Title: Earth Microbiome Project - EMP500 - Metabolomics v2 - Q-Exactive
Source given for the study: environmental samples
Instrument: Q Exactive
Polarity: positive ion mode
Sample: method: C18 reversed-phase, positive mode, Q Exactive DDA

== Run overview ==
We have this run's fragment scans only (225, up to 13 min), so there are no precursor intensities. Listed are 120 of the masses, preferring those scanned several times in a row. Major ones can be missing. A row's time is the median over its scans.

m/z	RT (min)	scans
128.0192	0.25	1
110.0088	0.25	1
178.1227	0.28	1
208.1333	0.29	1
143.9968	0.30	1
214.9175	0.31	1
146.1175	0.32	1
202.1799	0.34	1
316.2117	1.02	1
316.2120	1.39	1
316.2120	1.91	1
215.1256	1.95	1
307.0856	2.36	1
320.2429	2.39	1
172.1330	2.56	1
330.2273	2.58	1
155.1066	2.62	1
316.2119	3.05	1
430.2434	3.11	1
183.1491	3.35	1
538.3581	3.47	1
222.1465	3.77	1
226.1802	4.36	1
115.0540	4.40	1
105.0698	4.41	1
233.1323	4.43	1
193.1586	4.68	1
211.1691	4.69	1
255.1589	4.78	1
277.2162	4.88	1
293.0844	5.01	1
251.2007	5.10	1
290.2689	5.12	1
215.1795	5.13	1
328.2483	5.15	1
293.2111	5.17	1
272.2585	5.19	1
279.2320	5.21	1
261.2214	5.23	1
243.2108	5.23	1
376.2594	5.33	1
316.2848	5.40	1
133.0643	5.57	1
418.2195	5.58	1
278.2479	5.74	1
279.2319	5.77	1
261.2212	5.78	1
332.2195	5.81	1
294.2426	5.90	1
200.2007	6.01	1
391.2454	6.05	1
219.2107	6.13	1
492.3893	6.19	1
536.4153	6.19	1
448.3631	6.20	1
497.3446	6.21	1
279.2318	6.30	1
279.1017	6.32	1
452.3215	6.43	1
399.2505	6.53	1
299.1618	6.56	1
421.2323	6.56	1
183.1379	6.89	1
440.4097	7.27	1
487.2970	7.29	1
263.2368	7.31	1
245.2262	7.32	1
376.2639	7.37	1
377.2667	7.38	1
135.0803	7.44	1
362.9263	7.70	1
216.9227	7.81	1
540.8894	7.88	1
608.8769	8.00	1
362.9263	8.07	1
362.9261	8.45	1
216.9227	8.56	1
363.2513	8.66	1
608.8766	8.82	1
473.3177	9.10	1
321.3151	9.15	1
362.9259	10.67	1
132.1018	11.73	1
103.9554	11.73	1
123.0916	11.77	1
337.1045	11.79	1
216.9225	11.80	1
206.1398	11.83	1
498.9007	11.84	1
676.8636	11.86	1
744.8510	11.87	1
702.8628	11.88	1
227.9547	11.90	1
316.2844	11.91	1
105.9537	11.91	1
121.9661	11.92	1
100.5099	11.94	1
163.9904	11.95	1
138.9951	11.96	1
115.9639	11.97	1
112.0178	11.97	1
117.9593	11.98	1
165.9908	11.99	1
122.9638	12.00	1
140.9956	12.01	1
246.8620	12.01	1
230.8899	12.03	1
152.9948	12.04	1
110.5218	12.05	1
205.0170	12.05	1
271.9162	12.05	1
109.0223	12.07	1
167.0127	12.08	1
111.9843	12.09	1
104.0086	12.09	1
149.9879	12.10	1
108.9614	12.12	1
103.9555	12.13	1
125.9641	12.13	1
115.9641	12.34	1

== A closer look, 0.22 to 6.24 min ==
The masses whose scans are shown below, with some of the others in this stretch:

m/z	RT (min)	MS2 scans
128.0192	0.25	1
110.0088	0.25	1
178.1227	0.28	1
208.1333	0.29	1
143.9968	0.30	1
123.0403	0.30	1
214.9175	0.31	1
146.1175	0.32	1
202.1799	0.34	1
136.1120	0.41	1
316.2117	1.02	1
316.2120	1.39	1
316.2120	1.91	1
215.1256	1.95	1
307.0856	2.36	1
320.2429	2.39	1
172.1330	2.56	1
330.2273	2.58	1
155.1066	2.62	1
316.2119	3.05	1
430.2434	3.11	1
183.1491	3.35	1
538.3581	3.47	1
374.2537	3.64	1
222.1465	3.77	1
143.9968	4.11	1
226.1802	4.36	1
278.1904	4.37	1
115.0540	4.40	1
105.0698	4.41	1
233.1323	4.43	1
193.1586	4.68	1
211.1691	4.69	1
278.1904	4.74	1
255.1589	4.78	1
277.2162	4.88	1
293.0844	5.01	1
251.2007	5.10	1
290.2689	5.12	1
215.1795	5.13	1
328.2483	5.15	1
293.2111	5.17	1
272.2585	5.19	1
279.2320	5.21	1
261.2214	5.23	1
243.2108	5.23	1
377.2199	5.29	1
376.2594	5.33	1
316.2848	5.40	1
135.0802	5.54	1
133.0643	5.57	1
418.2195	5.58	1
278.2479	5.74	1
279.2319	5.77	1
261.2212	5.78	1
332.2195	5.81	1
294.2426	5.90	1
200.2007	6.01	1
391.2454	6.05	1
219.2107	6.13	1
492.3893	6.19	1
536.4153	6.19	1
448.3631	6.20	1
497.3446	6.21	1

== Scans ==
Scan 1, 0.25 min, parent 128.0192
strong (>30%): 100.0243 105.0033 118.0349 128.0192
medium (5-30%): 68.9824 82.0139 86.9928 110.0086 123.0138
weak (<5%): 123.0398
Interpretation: Likely magnesium adduct ion: MgC3H6NO3+.

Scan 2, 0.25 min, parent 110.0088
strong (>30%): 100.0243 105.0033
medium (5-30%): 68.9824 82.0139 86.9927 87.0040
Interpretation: Likely magnesium adduct ion: MgC3H4NO2+.

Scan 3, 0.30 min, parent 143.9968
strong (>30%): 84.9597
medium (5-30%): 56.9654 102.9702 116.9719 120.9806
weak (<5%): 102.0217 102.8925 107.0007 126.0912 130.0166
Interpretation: Reads as inorganic or metal-containing ion.

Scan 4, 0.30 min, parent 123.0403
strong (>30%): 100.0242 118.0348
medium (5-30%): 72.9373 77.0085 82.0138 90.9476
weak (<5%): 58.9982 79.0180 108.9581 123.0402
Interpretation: Likely magnesium adduct ion: MgC4H7N2O+. A better scan would help confirm this.

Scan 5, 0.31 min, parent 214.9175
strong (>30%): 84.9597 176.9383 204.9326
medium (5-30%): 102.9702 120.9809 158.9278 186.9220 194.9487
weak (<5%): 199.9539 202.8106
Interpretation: Reads as inorganic or metal-containing ion.

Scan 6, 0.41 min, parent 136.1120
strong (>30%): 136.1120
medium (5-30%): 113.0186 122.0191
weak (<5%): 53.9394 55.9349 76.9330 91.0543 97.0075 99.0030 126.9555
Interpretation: Ion formula probably C9H14N+.

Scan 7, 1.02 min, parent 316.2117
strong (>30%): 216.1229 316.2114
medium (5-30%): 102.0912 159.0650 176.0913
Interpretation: Tentatively COC(=O)CCC(=O)OCCN1C(C)(C)CC(O)CC1(C)C (C16H29NO5, [M+H]+).
Assigned peaks:
102.0912 = C5H12NO+
159.0650 = C7H11O4+ loss of C9H19NO
176.0913 = C7H14NO4+ loss of C9H16O
216.1229 = C10H18NO4+ loss of C6H12O
316.2114 = C16H30NO5+ (precursor)
Possible structures for C16H29NO5 [M+H]+ (probability):
COC(=O)CCC(=O)OCCN1C(C)(C)CC(O)CC1(C)C (64%)
C=C(CC(=O)OC)OOCCN1C(C)(C)CC(O)CC1(C)C (6%)
COC(=O)CCC(=O)OCCN1C(C)(C)CCC(O)C1(C)C (3%)
something else (27%)

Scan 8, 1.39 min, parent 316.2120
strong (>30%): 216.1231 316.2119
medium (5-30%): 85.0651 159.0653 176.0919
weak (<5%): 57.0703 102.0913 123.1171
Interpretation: Tentatively COC(=O)CCC(=O)OCCN1C(C)(C)CC(O)CC1(C)C (C16H29NO5, [M+H]+).
Assigned peaks:
85.0651 = C5H9O+
102.0913 = C5H12NO+
123.1171 = C9H15+ loss of C7H15NO5
159.0653 = C7H11O4+ loss of C9H19NO
176.0919 = C7H14NO4+ loss of C9H16O
216.1231 = C10H18NO4+ loss of C6H12O
316.2119 = C16H30NO5+ (precursor)
Possible structures for C16H29NO5 [M+H]+ (probability):
COC(=O)CCC(=O)OCCN1C(C)(C)CC(O)CC1(C)C (65%)
C=C(CC(=O)OC)OOCCN1C(C)(C)CC(O)CC1(C)C (6%)
COC(=O)CCC(=O)OCCN1C(C)(C)CCC(O)C1(C)C (3%)
something else (26%)

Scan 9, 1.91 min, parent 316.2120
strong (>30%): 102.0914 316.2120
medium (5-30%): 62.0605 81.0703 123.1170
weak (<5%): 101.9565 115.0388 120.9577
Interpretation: Likely formula C16H29NO5 ([M+H]+, ion C16H30NO5+).
Assigned peaks:
62.0605 = C2H8NO+
81.0703 = C6H9+
102.0914 = C5H12NO+
123.1170 = C9H15+ loss of C7H15NO5
316.2120 = C16H30NO5+ (precursor)
Possible structures for C16H29NO5 [M+H]+ (probability):
COC(=O)CCC(=O)OCCN1C(C)(C)CC(O)CC1(C)C (11%)
CC1(C)CC(OC(=O)CCCC(=O)O)CC(C)(C)N1CCO (in silico) (3%)
COC(=O)CCC(=O)OC1CC(C)(C)N(CCO)C(C)(C)C1 (in silico) (3%)
something else (83%)

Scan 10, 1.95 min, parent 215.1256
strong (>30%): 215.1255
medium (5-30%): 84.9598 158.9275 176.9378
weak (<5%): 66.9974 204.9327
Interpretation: Reads as inorganic or metal-containing ion.

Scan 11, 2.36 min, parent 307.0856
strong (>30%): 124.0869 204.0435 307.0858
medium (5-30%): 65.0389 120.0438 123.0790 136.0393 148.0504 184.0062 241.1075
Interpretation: [M+H]+ of C13H14N4O3S, probably Cc1cc(C)nc(NS(=O)(=O)c2ccc(NC=O)cc2)n1.
Assigned peaks:
65.0389 = C5H5+
120.0438 = C7H6NO+ loss of C6H9N3O2S
123.0790 = C6H9N3+•
124.0869 = C6H10N3+ loss of C7H5NO3S
136.0393 = C7H6NO2+ loss of C6H9N3OS
148.0504 = C7H6N3O+ loss of C6H9NO2S
184.0062 = C7H6NO3S+ loss of C6H9N3
204.0435 = C6H10N3O3S+ loss of C7H5N
241.1075 = C13H13N4O+ loss of H2O2S
307.0858 = C13H15N4O3S+ (precursor)
Possible structures for C13H14N4O3S [M+H]+ (probability):
Cc1cc(C)nc(NS(=O)(=O)c2ccc(NC=O)cc2)n1 (72%)
something else (28%)

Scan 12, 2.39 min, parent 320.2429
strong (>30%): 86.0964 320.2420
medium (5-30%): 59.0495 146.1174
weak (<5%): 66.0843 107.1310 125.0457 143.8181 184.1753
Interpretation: Ion formula probably C16H34NO5+. This ion alone may not settle the call.
Assigned peaks:
59.0495 = C3H7O+
86.0964 = C5H12N+
146.1174 = C7H16NO2+ loss of C9H18O3
320.2420 = C16H34NO5+ (precursor)

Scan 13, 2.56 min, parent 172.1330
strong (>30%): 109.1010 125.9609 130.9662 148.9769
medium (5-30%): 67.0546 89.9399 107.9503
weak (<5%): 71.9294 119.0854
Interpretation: Likely formula C9H14O2 ([M+NH4]+, ion C9H18NO2+). Some main peaks are unassigned, so the spectrum may be mixed.

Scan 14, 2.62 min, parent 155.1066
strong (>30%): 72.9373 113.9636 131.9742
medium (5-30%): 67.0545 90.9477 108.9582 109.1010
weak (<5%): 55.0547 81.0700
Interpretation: Likely formula C9H14O2 ([M+H]+, ion C9H15O2+). Some main peaks are unassigned, so the spectrum may be mixed.

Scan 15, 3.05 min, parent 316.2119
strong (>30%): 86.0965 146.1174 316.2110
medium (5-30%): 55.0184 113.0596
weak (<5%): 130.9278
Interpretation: Likely formula C16H29NO5 ([M+H]+, ion C16H30NO5+). A better scan would help confirm this.
Assigned peaks:
55.0184 = C3H3O+
86.0965 = C5H12N+
113.0596 = C6H9O2+
146.1174 = C7H16NO2+ loss of C9H14O3
316.2110 = C16H30NO5+ (precursor)
Possible structures for C16H29NO5 [M+H]+ (probability):
CC(C)CC(NC(=O)CCCCCCCCC(=O)O)C(=O)O (in silico) (8%)
CCC(C)C(NC(=O)CCCCCCCCC(=O)O)C(=O)O (in silico) (4%)
something else (88%)

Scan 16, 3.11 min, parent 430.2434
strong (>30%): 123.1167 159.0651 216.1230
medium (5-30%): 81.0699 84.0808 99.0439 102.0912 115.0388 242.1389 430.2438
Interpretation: [M+H]+ of C21H35NO8, probably COC(=O)CCC(=O)OCCN1C(C)(C)CC(OC(=O)CCC(=O)OC)CC1(C)C.
Assigned peaks:
81.0699 = C6H9+
84.0808 = C5H10N+ tetrahydropyridinium (piperidine type)
99.0439 = C5H7O2+
102.0912 = C5H12NO+
115.0388 = C5H7O3+
123.1167 = C9H15+
159.0651 = C7H11O4+
216.1230 = C10H18NO4+
242.1389 = C12H20NO4+ loss of C9H16O4
430.2438 = C21H36NO8+ (precursor)
Possible structures for C21H35NO8 [M+H]+ (probability):
COC(=O)CCC(=O)OCCN1C(C)(C)CC(OC(=O)CCC(=O)OC)CC1(C)C (78%)
something else (22%)

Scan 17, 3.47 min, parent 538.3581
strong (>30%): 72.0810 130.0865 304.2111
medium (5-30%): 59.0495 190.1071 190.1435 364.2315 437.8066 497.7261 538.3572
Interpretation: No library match. Ranked ion formulas (unconfirmed): C26H52NO10+, score 0.69. If C26H52NO10+: assigned ions: 304.2111 C15H30NO5+, 190.1435 C9H20NO3+, 190.1071 C8H16NO4+, 59.0495 C3H7O+.

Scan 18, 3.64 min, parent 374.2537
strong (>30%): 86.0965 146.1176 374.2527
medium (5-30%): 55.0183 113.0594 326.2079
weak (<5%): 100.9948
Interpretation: Composition C19H36NO6+; not identified further. A better scan would help confirm this.
Assigned peaks:
55.0183 = C3H3O+
86.0965 = C5H12N+
113.0594 = C6H9O2+
146.1176 = C7H16NO2+
374.2527 = C19H36NO6+ (precursor)

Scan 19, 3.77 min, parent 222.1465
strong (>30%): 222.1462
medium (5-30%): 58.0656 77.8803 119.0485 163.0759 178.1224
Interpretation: Composition C11H21NNaO2+; not identified further. This ion alone may not settle the call.

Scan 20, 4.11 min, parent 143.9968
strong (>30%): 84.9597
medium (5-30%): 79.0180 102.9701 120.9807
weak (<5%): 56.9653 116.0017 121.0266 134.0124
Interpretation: Reads as inorganic or metal-containing ion.

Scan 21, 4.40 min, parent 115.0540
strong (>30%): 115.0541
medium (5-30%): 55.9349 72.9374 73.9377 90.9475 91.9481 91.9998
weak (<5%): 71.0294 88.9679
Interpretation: Reads as inorganic or metal-containing ion. A better scan would help confirm this.

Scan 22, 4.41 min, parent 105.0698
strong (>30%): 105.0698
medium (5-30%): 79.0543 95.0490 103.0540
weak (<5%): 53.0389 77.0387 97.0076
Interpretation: Composition C8H9+; not identified further.

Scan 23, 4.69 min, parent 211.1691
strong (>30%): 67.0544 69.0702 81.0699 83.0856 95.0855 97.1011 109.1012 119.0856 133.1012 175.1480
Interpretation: Probably FA 13:1;O, C13H24O3, as [M+H-H2O]+.
Assigned peaks:
67.0544 = C5H7+ loss of C8H16O2
69.0702 = C5H9+ loss of C8H14O2
81.0699 = C6H9+ loss of C7H14O2
83.0856 = C6H11+ loss of C7H12O2
95.0855 = C7H11+ loss of C6H12O2
97.1011 = C7H13+ loss of C6H10O2
109.1012 = C8H13+ loss of C5H10O2
133.1012 = C10H13+
175.1480 = C13H19+ loss of 2 H2O

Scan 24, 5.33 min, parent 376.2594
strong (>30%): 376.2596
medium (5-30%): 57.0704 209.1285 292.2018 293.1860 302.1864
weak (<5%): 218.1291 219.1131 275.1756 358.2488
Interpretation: [M+H]+ of C21H33N3O3, probably CC(C)(C)C(=O)Nc1cc(NC(=O)C(C)(C)C)cc(NC(=O)C(C)(C)C)c1.
Assigned peaks:
57.0704 = C4H9+
209.1285 = C11H17N2O2+ loss of C10H17NO
218.1291 = C12H16N3O+ loss of C9H18O2
219.1131 = C12H15N2O2+ loss of C9H19NO
275.1756 = C16H23N2O2+ loss of C5H11NO
292.2018 = C16H26N3O2+ loss of C5H8O
293.1860 = C16H25N2O3+ loss of C5H9N
302.1864 = C17H24N3O2+ loss of C4H10O
358.2488 = C21H32N3O2+ loss of H2O
376.2596 = C21H34N3O3+ (precursor)
Possible structures for C21H33N3O3 [M+H]+ (probability):
CC(C)(C)C(=O)Nc1cc(NC(=O)C(C)(C)C)cc(NC(=O)C(C)(C)C)c1 (75%)
something else (25%)

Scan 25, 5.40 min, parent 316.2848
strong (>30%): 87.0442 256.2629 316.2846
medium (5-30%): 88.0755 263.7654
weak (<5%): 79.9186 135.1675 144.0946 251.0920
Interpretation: [M+H]+ of C18H37NO3; a weak lead is 2-[dodecyl(2-hydroxyethyl)amino]ethyl acetate, CCCCCCCCCCCCN(CCO)CCOC(C)=O or something close to it.
Assigned peaks:
87.0442 = C4H7O2+
88.0755 = C4H10NO+
256.2629 = C16H34NO+ loss of C2H4O2
316.2846 = C18H38NO3+ (precursor)
Possible structures for C18H37NO3 [M+H]+ (probability):
2-[dodecyl(2-hydroxyethyl)amino]ethyl acetate, CCCCCCCCCCCCN(CCO)CCOC(C)=O (35%)
something else (65%)

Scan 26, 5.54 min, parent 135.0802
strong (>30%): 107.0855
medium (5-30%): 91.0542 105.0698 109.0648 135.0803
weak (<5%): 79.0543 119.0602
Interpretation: Likely formula C9H10O ([M+H]+, ion C9H11O+). Class: Benzene and substituted derivatives.
Assigned peaks:
79.0543 = C6H7+ loss of C3H4O
91.0542 = C7H7+ loss of C2H4O
105.0698 = C8H9+ loss of CH2O
107.0855 = C8H11+ loss of CO
109.0648 = C7H9O+ loss of C2H2
135.0803 = C9H11O+ (precursor)
Possible structures for C9H10O [M+H]+ (probability):
3,4-Dimethylbenzaldehyde, Cc1ccc(C=O)cc1C (15%)
2,4-Dimethylbenzaldehyde, Cc1ccc(C=O)c(C)c1 (7%)
3,5-Dimethylbenzaldehyde, Cc1cc(C)cc(C=O)c1 (4%)
something else (74%)

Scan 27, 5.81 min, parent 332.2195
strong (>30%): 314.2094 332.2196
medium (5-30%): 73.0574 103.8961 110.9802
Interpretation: Ion formula probably C18H31NNaO3+.
Assigned peaks:
314.2094 = C18H29NNaO2+ loss of H2O
332.2196 = C18H31NNaO3+ (precursor)

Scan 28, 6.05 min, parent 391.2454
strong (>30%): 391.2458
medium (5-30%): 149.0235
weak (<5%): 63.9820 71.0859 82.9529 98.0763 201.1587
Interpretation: Likely formula C21H36O5 ([M+Na]+, ion C21H36NaO5+). A better scan would help confirm this.
Assigned peaks:
71.0859 = C5H11+
149.0235 = C8H5O3+
391.2458 = C21H36NaO5+ (precursor)

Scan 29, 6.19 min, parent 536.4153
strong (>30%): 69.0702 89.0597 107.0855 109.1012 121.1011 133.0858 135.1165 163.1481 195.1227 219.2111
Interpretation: Likely formula C28H54O8 ([M+NH4]+, ion C28H58NO8+).
Assigned peaks:
69.0702 = C5H9+
107.0855 = C8H11+
109.1012 = C8H13+
121.1011 = C9H13+
135.1165 = C10H15+
163.1481 = C12H19+
195.1227 = C8H19O5+
219.2111 = C16H27+

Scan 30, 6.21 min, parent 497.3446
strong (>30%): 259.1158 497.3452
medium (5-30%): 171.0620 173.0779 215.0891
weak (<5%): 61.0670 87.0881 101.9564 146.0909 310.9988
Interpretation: Ion formula probably C26H50NaO7+.
Assigned peaks:
171.0620 = C6H12NaO4+
173.0779 = C6H14NaO4+
215.0891 = C8H16NaO5+
259.1158 = C10H20NaO6+
497.3452 = C26H50NaO7+ (precursor)

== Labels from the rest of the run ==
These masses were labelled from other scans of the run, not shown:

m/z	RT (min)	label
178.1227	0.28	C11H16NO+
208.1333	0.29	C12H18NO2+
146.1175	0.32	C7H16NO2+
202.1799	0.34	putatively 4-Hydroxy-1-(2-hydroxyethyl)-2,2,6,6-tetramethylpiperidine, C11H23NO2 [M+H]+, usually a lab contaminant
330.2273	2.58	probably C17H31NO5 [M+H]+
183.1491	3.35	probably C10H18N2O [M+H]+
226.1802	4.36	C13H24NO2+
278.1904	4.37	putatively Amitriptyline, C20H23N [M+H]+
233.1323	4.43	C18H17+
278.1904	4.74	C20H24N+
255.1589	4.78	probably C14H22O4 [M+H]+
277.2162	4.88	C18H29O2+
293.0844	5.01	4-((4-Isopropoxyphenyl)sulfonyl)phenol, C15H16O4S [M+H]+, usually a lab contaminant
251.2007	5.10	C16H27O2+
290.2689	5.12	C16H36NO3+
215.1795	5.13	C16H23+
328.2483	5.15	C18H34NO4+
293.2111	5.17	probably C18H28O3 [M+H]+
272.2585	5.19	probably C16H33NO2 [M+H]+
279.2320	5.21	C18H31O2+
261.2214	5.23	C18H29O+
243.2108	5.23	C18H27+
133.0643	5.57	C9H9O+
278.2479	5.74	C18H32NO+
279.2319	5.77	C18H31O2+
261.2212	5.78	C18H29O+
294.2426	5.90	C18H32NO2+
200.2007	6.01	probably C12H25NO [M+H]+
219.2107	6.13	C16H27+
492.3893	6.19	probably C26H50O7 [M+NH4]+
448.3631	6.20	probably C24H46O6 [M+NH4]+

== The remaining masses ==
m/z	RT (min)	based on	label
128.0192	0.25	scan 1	probably a magnesium adduct ion
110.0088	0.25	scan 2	probably a magnesium adduct ion
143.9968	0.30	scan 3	probably an inorganic or metal-containing ion
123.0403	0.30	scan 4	probably a magnesium adduct ion
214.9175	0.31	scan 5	probably an inorganic or metal-containing ion
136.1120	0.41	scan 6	tentatively C9H14N+
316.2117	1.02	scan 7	tentatively COC(=O)CCC(=O)OCCN1C(C)(C)CC(O)CC1(C)C, C16H29NO5 [M+H]+, usually a lab contaminant
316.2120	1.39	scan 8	tentatively COC(=O)CCC(=O)OCCN1C(C)(C)CC(O)CC1(C)C, C16H29NO5 [M+H]+, usually a lab contaminant
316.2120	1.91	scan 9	probably C16H29NO5 [M+H]+
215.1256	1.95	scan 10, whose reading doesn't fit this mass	no label
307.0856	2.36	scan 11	likely Cc1cc(C)nc(NS(=O)(=O)c2ccc(NC=O)cc2)n1, C13H14N4O3S [M+H]+
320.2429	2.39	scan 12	tentatively C16H34NO5+
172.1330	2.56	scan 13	probably C9H14O2 [M+NH4]+ (the spectrum may be mixed)
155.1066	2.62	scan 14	probably C9H14O2 [M+H]+ (the spectrum may be mixed)
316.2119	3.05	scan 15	probably C16H29NO5 [M+H]+
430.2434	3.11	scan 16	likely COC(=O)CCC(=O)OCCN1C(C)(C)CC(OC(=O)CCC(=O)OC)CC1(C)C, C21H35NO8 [M+H]+, usually a lab contaminant
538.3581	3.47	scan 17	no label
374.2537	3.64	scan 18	probably C19H36NO6+
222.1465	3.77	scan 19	probably C11H21NNaO2+
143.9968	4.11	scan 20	probably an inorganic or metal-containing ion
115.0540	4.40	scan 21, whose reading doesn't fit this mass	no label
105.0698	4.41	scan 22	probably C8H9+
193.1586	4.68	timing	probably [M+H-2H2O]+ of the molecule that gives 211.1691 (likely FA 13:1;O)
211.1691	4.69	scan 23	likely FA 13:1;O, C13H24O3 [M+H-H2O]+
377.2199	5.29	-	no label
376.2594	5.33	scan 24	likely CC(C)(C)C(=O)Nc1cc(NC(=O)C(C)(C)C)cc(NC(=O)C(C)(C)C)c1, C21H33N3O3 [M+H]+, usually a lab contaminant
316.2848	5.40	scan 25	tentatively 2-[dodecyl(2-hydroxyethyl)amino]ethyl acetate or an isomer, C18H37NO3 [M+H]+, usually a lab contaminant
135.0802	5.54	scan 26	probably C9H10O [M+H]+
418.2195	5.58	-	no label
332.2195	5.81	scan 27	tentatively C18H31NNaO3+
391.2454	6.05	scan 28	probably C21H36O5 [M+Na]+
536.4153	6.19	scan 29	probably C28H54O8 [M+NH4]+
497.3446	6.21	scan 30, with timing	probably [M+Na]+ of the molecule that gives 492.3893 (C26H50O7)

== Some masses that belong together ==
- At 4.69 min, 2 masses probably come from one molecule, likely FA 13:1;O (C13H24O3): 211.1691 [M+H-H2O]+ and 193.1586 [M+H-2H2O]+.
- At 6.19 min, 2 masses probably come from one molecule, C26H50O7: 492.3893 [M+NH4]+ and 497.3446 [M+Na]+.